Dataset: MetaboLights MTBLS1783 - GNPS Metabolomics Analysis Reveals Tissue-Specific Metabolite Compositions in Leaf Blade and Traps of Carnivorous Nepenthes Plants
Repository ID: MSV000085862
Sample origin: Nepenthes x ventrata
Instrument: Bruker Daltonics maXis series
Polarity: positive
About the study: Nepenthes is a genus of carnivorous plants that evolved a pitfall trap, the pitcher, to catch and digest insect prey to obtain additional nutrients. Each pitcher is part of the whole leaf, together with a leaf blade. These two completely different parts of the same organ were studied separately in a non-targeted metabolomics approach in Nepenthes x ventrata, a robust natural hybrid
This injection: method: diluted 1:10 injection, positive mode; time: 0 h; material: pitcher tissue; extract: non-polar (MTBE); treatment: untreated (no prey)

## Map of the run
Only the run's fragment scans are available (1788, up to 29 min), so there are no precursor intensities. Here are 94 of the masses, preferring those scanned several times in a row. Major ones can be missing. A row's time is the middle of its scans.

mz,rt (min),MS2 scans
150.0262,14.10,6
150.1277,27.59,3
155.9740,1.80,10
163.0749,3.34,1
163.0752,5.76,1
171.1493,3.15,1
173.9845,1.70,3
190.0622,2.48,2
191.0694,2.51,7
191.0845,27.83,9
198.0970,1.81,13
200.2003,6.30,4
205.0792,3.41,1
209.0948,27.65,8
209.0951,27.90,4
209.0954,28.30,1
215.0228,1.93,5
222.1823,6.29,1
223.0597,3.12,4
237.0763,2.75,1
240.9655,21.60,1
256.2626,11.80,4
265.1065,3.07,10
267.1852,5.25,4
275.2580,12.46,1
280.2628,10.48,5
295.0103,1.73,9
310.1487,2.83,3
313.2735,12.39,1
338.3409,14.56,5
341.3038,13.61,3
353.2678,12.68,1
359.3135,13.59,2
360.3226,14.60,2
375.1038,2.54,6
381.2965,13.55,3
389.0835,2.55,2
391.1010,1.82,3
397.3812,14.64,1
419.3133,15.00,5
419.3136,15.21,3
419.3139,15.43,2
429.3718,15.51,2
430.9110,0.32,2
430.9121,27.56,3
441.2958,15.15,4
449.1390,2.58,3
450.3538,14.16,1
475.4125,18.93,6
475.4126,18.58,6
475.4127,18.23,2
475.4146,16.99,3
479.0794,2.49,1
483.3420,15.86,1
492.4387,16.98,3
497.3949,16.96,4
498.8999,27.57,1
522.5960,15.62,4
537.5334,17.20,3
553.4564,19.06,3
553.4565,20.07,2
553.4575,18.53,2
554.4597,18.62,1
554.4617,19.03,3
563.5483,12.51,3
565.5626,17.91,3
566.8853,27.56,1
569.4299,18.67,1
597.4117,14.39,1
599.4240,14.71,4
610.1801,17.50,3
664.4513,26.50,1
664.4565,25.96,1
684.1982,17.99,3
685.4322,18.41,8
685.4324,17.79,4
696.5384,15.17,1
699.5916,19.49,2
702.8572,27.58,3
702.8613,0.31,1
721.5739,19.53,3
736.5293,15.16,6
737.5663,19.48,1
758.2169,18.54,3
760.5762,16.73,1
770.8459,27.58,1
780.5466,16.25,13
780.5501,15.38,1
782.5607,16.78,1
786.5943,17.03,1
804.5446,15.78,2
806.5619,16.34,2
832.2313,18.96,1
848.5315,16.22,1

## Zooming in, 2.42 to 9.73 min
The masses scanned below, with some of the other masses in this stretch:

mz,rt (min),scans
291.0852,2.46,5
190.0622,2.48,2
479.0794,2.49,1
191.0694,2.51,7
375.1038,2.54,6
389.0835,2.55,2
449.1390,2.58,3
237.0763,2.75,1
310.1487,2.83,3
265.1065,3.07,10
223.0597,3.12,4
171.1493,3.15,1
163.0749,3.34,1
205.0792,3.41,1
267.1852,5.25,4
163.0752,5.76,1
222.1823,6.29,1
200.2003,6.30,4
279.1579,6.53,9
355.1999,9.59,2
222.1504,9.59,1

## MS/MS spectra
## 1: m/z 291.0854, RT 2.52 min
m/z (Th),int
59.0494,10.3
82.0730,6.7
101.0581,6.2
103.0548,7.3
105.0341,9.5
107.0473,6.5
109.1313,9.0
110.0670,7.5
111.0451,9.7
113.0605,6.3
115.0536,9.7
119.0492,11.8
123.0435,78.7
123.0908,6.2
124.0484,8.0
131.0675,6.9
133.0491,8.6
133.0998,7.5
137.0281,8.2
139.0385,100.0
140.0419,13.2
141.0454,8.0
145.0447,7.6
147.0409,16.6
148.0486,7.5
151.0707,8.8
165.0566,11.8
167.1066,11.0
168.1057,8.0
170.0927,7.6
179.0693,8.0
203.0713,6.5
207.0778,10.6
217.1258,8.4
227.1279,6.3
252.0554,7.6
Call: Tentatively epicatechin, Oc1cc(O)c2c(c1)OC(c1ccc(O)c(O)c1)C(O)C2 or a related isomer (C15H14O6, [M+H]+). Likely class: Flavonoids.
Fragment ions:
  179.0693 = C10H11O3+
  139.0385 = C7H7O3+
  133.0491 = C5H9O4+
  123.0435 = C7H7O2+
  119.0492 = C8H7O+
  115.0536 = C9H7+
  105.0341 = C7H5O+
  103.0548 = C8H7+
  59.0494 = C3H7O+
Structure candidates for C15H14O6 [M+H]+, most likely first:
  0.26 epicatechin, Oc1cc(O)c2c(c1)OC(c1ccc(O)c(O)c1)C(O)C2
  0.74 other

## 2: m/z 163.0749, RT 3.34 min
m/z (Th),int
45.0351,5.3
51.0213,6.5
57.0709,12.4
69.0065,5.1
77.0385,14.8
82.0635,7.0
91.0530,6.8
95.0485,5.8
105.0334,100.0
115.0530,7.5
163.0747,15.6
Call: [M+H]+ of C10H10O2; best candidate, uncertain: Benzoylacetone, CC(=O)CC(=O)c1ccccc1.
Fragment ions:
  163.0747 = C10H11O2+ (precursor)
  115.0530 = C9H7+
  105.0334 = C7H5O+
  95.0485 = C6H7O+
  91.0530 = C7H7+
  77.0385 = C6H5+
Structure candidates for C10H10O2 [M+H]+, most likely first:
  0.68 Benzoylacetone, CC(=O)CC(=O)c1ccccc1
  0.09 Allyl benzoate, C=CCOC(=O)c1ccccc1
  0.23 other

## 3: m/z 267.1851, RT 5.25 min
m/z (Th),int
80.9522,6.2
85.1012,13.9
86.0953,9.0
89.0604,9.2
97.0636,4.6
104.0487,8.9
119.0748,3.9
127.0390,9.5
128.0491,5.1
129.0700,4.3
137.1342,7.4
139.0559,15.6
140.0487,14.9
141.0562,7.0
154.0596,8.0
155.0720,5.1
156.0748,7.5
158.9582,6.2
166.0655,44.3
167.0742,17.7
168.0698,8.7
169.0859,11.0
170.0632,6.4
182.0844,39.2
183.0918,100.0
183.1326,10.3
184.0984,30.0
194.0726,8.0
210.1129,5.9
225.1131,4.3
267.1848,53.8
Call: Likely formula C18H22N2 ([M+H]+, ion C18H23N2+).
Fragment ions:
  267.1848 = C18H23N2+ (precursor)
  184.0984 = C12H12N2+•
  183.0918 = C12H11N2+
  182.0844 = C12H10N2+•
  166.0655 = C12H8N+
  140.0487 = C10H6N+
  129.0700 = C10H9+
  128.0491 = C9H6N+
  104.0487 = C7H6N+
  86.0953 = C5H12N+
  85.1012 = C6H13+

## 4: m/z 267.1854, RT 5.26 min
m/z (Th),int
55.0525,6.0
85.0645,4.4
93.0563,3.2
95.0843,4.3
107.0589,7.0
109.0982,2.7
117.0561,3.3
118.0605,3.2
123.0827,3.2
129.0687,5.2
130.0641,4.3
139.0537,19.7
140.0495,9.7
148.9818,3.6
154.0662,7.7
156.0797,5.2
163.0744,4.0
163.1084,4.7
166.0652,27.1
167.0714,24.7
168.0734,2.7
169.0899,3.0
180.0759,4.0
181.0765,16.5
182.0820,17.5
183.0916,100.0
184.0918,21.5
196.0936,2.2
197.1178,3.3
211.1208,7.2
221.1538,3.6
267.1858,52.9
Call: Likely formula C18H22N2 ([M+H]+, ion C18H23N2+).
Fragment ions:
  267.1858 = C18H23N2+ (precursor)
  183.0916 = C12H11N2+
  181.0765 = C12H9N2+
  167.0714 = C12H9N+•
  166.0652 = C12H8N+
  156.0797 = C11H10N+
  140.0495 = C10H6N+
  139.0537 = C11H7+
  130.0641 = C9H8N+
  129.0687 = C10H9+
  95.0843 = C7H11+
Structure candidates for C18H22N2 [M+H]+, most likely first:
  0.34 CC(C)CC(C)N=C1C=CC(=Nc2ccccc2)C=C1
  0.05 1-N-hexyl-4-N-phenylcyclohexa-2,5-diene-1,4-diimine, CCCCCCN=C1C=CC(=Nc2ccccc2)C=C1
  0.04 CCC(C)C(C)N=C1C=CC(=Nc2ccccc2)C=C1
  0.03 4-N-hexan-2-yl-1-N-phenylcyclohexa-2,5-diene-1,4-diimine, CCCCC(C)N=C1C=CC(=Nc2ccccc2)C=C1
  0.54 other

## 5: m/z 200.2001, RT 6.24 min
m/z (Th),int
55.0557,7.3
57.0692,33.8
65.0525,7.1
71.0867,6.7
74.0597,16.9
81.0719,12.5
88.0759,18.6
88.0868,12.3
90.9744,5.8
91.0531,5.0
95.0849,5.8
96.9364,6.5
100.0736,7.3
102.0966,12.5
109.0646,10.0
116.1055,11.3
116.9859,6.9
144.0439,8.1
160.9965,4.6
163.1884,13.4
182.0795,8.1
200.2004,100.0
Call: Likely formula C12H25NO ([M+H]+, ion C12H26NO+).

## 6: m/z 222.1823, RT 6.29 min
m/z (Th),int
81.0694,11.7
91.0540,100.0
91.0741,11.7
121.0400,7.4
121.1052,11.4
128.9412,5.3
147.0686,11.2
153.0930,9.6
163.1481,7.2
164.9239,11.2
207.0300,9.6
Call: Elutes with scan 5, and the two masses fit one molecule, C12H25NO, as [M+H]+ there and [M+Na]+ here. The ion is then C12H25NNaO+.

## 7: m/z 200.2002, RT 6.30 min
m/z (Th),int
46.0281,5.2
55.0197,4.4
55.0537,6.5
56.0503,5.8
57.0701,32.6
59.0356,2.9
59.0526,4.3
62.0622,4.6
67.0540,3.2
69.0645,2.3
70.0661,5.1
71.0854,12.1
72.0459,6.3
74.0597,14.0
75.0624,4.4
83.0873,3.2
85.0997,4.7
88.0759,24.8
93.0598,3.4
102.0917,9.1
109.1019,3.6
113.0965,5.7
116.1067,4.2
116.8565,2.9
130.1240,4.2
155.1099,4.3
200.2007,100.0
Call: Likely Dodecanamide, CCCCCCCCCCCC(N)=O or a close isomer (C12H25NO, [M+H]+). Likely class: Fatty Acyls.
Fragment ions:
  200.2007 = C12H26NO+ (precursor)
  116.1067 = C6H14NO+
  113.0965 = C7H13O+
  102.0917 = C5H12NO+
  88.0759 = C4H10NO+
  74.0597 = C3H8NO+
  71.0854 = C5H11+
  67.0540 = C5H7+
  57.0701 = C4H9+
  56.0503 = C3H6N+
  55.0537 = C4H7+
  46.0281 = CH4NO+

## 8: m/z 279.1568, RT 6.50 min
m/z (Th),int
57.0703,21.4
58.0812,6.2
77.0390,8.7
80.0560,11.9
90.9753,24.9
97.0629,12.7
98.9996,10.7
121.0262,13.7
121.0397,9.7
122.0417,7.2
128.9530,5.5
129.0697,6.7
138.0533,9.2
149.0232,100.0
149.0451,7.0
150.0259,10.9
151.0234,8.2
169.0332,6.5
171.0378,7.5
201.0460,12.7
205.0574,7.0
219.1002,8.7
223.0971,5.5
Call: Likely formula C16H22O4 ([M+H]+, ion C16H23O4+).
Fragment ions:
  223.0971 = C12H15O4+
  219.1002 = C13H15O3+
  149.0232 = C8H5O3+
  129.0697 = C10H9+
  77.0390 = C6H5+
  57.0703 = C4H9+
Structure candidates for C16H22O4 [M+H]+, most likely first:
  0.19 Dibutyl phthalate, CCCCOC(=O)c1ccccc1C(=O)OCCCC
  0.06 Diisobutyl phthalate, CC(C)COC(=O)c1ccccc1C(=O)OCC(C)C
  0.03 Butyl isobutyl phthalate, CCCCOC(=O)c1ccccc1C(=O)OCC(C)C
  0.72 other

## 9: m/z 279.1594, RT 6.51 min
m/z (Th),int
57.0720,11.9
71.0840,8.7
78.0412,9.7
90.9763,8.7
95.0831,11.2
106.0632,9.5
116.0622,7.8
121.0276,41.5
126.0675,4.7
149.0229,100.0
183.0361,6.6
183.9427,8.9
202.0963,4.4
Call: Likely formula C16H22O4 ([M+H]+, ion C16H23O4+). Likely class: Benzene and substituted derivatives.
Fragment ions:
  149.0229 = C8H5O3+
  121.0276 = C7H5O2+
Structure candidates for C16H22O4 [M+H]+, most likely first:
  0.23 Octyl hydrogen phthalate, CCCCCCCCOC(=O)c1ccccc1C(=O)O
  0.10 Diisobutyl phthalate, CC(C)COC(=O)c1ccccc1C(=O)OCC(C)C
  0.08 Dibutyl phthalate, CCCCOC(=O)c1ccccc1C(=O)OCCCC
  0.59 other

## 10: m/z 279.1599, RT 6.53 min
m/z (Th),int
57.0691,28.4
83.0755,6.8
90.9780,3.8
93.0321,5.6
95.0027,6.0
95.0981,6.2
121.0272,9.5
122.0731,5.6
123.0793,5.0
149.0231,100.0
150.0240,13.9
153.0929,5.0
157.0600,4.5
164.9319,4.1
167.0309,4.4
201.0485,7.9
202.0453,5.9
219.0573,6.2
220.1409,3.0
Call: Likely formula C16H22O4 ([M+H]+, ion C16H23O4+). Likely class: Benzene and substituted derivatives. A better scan would help confirm this.
Fragment ions:
  149.0231 = C8H5O3+
  123.0793 = C8H11O+
  121.0272 = C7H5O2+
  57.0691 = C4H9+
Structure candidates for C16H22O4 [M+H]+, most likely first:
  0.17 Diisobutyl phthalate, CC(C)COC(=O)c1ccccc1C(=O)OCC(C)C
  0.03 Dibutyl phthalate, CCCCOC(=O)c1ccccc1C(=O)OCCCC
  0.03 MEHP, CCCCC(CC)COC(=O)c1ccccc1C(=O)O
  0.77 other

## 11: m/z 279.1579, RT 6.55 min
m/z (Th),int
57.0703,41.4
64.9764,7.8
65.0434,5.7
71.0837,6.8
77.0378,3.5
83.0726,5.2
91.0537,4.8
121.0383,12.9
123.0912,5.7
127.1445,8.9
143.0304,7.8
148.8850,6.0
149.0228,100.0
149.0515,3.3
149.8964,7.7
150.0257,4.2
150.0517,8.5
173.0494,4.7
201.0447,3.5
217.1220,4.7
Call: Likely formula C16H22O4 ([M+H]+, ion C16H23O4+). Likely class: Benzene and substituted derivatives. A better scan would help confirm this.
Fragment ions:
  217.1220 = C14H17O2+
  149.0228 = C8H5O3+
  91.0537 = C7H7+
  57.0703 = C4H9+
Structure candidates for C16H22O4 [M+H]+, most likely first:
  0.17 Diisobutyl phthalate, CC(C)COC(=O)c1ccccc1C(=O)OCC(C)C
  0.03 Dibutyl phthalate, CCCCOC(=O)c1ccccc1C(=O)OCCCC
  0.03 MEHP, CCCCC(CC)COC(=O)c1ccccc1C(=O)O
  0.77 other

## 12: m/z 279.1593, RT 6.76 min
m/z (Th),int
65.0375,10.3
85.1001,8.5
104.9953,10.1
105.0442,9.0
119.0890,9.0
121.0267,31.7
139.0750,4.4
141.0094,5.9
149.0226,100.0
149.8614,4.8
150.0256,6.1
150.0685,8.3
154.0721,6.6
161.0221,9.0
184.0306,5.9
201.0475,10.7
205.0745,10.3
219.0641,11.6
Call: Likely formula C16H22O4 ([M+H]+, ion C16H23O4+). Likely class: Benzene and substituted derivatives.
Fragment ions:
  149.0226 = C8H5O3+
  139.0750 = C8H11O2+
  85.1001 = C6H13+
  65.0375 = C5H5+
Structure candidates for C16H22O4 [M+H]+, most likely first:
  0.12 Butyl isobutyl phthalate, CCCCOC(=O)c1ccccc1C(=O)OCC(C)C
  0.08 Dibutyl phthalate, CCCCOC(=O)c1ccccc1C(=O)OCCCC
  0.07 Octyl hydrogen phthalate, CCCCCCCCOC(=O)c1ccccc1C(=O)O
  0.05 Diisobutyl phthalate, CC(C)COC(=O)c1ccccc1C(=O)OCC(C)C
  0.68 other

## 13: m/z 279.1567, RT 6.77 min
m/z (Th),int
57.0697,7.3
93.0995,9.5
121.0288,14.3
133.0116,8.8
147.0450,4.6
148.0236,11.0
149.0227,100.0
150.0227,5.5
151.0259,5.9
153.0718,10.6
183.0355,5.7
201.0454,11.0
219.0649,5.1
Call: Best ion formula, uncertain: C16H23O4+. Likely class: Benzene and substituted derivatives.
Fragment ions:
  149.0227 = C8H5O3+
  121.0288 = C7H5O2+
  57.0697 = C4H9+
Structure candidates for C16H22O4 [M+H]+, most likely first:
  0.37 Dibutyl phthalate, CCCCOC(=O)c1ccccc1C(=O)OCCCC
  0.06 Diisobutyl phthalate, CC(C)COC(=O)c1ccccc1C(=O)OCC(C)C
  0.57 other

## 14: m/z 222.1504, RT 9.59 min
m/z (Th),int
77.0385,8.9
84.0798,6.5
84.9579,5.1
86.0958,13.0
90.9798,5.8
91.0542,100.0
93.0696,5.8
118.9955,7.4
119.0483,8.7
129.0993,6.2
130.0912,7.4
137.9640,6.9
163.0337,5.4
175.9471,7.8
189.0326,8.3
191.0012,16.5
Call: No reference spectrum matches. Formula candidates: C10H24NO2S+ 0.20. By mass alone: 93.0696 C7H9+, 91.0542 C7H7+, 86.0958 C5H12N+, 77.0385 C6H5+.

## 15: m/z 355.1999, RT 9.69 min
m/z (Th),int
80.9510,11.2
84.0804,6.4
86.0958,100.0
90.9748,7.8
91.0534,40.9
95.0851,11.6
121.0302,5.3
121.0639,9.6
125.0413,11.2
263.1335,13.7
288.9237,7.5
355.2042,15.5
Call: Composition C21H27N2O3+; not identified further. A better scan would help confirm this.
Fragment ions:
  355.2042 = C21H27N2O3+ (precursor)
  121.0639 = C8H9O+
  95.0851 = C7H11+
  91.0534 = C7H7+
  86.0958 = C5H12N+
  84.0804 = C5H10N+

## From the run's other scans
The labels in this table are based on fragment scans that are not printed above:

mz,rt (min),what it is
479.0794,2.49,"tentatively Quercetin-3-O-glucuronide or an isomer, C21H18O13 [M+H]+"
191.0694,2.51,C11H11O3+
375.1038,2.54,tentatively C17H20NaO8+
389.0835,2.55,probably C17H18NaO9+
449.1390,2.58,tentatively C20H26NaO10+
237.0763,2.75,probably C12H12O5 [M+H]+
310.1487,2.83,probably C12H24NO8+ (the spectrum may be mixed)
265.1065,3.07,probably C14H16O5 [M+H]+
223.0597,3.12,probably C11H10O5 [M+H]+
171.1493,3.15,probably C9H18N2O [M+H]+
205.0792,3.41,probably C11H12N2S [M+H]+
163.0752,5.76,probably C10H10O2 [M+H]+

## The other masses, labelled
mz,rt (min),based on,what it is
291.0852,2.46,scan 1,"tentatively epicatechin or an isomer, C15H14O6 [M+H]+"
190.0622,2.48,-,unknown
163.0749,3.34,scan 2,"tentatively Benzoylacetone, C10H10O2 [M+H]+"
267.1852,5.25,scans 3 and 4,probably C18H22N2 [M+H]+
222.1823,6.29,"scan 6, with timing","probably [M+Na]+ of the molecule that gives 200.2003 (likely Dodecanamide or an isomer), usually a lab contaminant"
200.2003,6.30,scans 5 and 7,"likely Dodecanamide or an isomer, C12H25NO [M+H]+, usually a lab contaminant"
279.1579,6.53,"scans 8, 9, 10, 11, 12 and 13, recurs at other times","probably C16H22O4 [M+H]+ (perhaps background, or a peak's tail)"
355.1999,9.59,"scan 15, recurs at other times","probably C21H27N2O3+ (perhaps background, or a peak's tail)"
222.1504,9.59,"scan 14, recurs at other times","unknown (perhaps background, or a peak's tail)"

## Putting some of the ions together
- At 6.30 min, 2 masses probably come from one molecule, likely Dodecanamide or an isomer (C12H25NO), usually a lab contaminant: 200.2003 [M+H]+ and 222.1823 [M+Na]+.